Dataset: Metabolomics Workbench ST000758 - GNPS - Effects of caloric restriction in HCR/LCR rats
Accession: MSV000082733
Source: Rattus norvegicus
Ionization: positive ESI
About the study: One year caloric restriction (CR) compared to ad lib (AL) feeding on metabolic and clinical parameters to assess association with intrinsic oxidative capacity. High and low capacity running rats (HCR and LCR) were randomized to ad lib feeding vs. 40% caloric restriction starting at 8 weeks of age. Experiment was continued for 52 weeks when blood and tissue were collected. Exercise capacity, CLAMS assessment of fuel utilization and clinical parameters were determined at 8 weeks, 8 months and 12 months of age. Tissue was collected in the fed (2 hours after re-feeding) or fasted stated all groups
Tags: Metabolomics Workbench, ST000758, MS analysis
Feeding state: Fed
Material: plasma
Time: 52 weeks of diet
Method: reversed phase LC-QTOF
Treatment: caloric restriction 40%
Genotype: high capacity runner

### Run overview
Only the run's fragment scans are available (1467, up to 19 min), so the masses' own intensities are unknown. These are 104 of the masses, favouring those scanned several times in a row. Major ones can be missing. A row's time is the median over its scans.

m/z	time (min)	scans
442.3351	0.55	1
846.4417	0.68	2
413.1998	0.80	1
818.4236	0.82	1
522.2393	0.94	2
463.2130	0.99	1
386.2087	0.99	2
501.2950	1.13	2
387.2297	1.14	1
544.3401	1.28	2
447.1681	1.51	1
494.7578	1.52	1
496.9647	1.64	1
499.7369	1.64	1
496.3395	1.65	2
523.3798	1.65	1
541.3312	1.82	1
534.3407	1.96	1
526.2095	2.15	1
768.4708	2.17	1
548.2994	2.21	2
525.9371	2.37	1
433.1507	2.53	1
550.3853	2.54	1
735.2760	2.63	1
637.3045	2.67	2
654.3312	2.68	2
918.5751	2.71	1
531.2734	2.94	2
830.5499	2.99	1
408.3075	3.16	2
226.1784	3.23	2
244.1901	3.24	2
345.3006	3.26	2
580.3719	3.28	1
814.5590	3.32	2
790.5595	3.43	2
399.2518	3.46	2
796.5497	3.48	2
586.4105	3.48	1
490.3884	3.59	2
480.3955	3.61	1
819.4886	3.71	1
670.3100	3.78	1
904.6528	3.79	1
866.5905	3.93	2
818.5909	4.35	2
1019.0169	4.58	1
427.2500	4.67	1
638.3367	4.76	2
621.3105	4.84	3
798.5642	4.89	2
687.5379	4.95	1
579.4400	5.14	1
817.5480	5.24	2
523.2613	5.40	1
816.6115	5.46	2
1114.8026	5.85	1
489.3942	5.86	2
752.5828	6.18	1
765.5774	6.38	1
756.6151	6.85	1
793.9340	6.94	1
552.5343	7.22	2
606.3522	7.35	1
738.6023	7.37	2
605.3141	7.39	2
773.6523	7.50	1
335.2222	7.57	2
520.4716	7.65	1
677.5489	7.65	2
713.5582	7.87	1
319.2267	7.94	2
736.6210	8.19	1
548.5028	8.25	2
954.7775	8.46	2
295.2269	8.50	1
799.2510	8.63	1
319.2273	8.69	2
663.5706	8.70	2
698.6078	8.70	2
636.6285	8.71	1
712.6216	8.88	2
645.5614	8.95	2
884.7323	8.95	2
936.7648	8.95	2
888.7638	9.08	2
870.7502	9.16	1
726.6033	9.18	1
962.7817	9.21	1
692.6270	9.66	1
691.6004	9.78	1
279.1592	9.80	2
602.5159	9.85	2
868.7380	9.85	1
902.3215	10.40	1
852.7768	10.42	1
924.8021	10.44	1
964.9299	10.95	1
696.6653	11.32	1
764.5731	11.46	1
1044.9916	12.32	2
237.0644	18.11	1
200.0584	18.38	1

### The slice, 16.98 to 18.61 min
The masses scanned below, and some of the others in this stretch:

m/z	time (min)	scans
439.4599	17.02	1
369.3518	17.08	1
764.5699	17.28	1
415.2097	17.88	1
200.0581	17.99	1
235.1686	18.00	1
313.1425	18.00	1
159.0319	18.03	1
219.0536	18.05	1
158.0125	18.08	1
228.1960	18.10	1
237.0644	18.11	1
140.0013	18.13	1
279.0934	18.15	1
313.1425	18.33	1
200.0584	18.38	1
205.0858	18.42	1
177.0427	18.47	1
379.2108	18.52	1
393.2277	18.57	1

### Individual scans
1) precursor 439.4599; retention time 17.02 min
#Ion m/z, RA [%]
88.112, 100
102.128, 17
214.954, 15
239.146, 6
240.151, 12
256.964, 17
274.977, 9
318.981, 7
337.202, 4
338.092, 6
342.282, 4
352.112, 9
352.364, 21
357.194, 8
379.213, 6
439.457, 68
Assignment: Low-mass fragments fit 102.128 C6H16N+, 88.112 C5H14N+.

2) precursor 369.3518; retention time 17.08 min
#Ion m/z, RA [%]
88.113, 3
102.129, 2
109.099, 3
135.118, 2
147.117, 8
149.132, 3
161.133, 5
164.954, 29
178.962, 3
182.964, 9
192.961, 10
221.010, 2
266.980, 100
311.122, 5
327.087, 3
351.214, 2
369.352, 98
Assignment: Low-mass fragments fit 161.133 C12H17+, 147.117 C11H15+.

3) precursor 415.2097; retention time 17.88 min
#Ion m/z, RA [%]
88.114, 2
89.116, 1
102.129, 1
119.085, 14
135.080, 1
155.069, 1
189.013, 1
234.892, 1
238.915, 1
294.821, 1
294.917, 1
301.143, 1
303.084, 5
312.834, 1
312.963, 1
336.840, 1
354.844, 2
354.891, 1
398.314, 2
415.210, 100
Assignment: Assigned ions: 303.084 C14H16NaO6+, 119.085 C9H11+. Ion formula probably C22H32NaO6+.

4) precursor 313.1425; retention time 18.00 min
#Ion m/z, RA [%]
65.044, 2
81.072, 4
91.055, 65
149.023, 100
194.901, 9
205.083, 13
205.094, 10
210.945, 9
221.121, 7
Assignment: Likely Benzyl butyl phthalate, CCCCOC(=O)c1ccccc1C(=O)OCc1ccccc1 or a close isomer (C19H20O4, [M+H]+). This scan alone may not settle the call.

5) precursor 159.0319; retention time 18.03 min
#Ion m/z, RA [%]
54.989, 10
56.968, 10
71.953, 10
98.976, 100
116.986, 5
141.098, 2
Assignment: Reads as inorganic or metal-containing ion.

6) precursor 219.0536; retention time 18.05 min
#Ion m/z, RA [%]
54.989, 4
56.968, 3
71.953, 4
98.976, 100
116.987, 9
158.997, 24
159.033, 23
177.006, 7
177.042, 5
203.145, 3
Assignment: Reads as metal adduct ion.

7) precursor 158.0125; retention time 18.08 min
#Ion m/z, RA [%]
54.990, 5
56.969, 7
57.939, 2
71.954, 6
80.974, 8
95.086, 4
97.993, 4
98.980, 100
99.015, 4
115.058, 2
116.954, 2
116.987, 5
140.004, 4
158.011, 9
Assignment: Reads as inorganic or metal-containing ion.

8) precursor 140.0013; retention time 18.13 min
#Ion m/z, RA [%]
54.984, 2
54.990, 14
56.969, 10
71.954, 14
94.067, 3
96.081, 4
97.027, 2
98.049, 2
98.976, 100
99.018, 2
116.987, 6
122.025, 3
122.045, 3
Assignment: Reads as inorganic or metal-containing ion.

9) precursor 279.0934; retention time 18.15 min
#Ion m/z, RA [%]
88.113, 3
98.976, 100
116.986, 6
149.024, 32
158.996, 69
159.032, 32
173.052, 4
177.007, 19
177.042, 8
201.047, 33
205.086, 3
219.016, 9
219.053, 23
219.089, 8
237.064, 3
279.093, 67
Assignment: Precursor loses C6H6 to 201.047. The ion is C18H16OP+. Much of the strong signal is not assigned to this ion.

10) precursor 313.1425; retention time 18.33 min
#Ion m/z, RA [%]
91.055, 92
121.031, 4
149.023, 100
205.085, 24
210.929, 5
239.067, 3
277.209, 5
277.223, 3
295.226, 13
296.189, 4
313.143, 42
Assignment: Assigned ions: 205.085 C12H13O3+, 149.023 C8H5O3+, 91.055 C7H7+. Likely Benzyl butyl phthalate, CCCCOC(=O)c1ccccc1C(=O)OCc1ccccc1 or a close isomer (C19H20O4, [M+H]+). Likely class: Benzene and substituted derivatives.
Chance of each structure for C19H20O4 [M+H]+:
Benzyl butyl phthalate, CCCCOC(=O)c1ccccc1C(=O)OCc1ccccc1, p=0.45
none of these, p=0.55

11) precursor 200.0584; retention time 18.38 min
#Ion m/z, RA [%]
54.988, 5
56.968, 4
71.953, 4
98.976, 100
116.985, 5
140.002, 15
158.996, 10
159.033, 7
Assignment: Probably not a sample metabolite as such: calcium adduct ion, CaC7H14NO3+.

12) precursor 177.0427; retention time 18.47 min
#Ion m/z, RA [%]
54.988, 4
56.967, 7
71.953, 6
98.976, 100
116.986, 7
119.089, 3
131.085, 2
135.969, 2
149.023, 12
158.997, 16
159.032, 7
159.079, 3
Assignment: Reads as metal adduct ion.

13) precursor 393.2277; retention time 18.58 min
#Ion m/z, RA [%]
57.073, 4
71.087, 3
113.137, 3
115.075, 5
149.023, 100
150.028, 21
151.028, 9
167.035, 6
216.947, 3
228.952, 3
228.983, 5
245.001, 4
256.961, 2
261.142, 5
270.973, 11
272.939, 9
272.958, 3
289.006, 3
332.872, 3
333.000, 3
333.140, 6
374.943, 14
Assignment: Peaks explained: 167.035 C8H7O4+, 149.023 C8H5O3+, 115.075 C6H11O2+. C22H33O6+; most likely C22H32O6 as [M+H]+. No structure assigned.

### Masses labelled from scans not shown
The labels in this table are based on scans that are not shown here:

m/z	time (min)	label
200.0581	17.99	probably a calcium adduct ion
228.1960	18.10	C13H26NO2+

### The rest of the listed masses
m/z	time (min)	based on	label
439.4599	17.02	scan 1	unknown
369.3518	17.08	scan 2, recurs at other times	unknown (perhaps background, or a peak's tail)
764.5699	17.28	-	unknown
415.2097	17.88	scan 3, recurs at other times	tentatively C22H32NaO6+ (perhaps background, or a peak's tail)
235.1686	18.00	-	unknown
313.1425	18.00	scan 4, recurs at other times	likely Benzyl butyl phthalate or an isomer, C19H20O4 [M+H]+, usually a lab contaminant (perhaps background, or a peak's tail)
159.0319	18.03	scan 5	probably an inorganic or metal-containing ion
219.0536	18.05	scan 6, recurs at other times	probably a metal adduct ion (perhaps background, or a peak's tail)
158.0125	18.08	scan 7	probably an inorganic or metal-containing ion
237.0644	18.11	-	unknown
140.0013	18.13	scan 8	probably an inorganic or metal-containing ion
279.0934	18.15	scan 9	probably C18H16OP+ (the spectrum may be mixed)
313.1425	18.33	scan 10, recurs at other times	likely Benzyl butyl phthalate or an isomer, C19H20O4 [M+H]+, usually a lab contaminant (perhaps background, or a peak's tail)
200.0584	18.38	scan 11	probably a calcium adduct ion
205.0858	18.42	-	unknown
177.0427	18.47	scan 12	probably a metal adduct ion
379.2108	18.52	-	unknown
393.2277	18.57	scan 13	probably C22H32O6 [M+H]+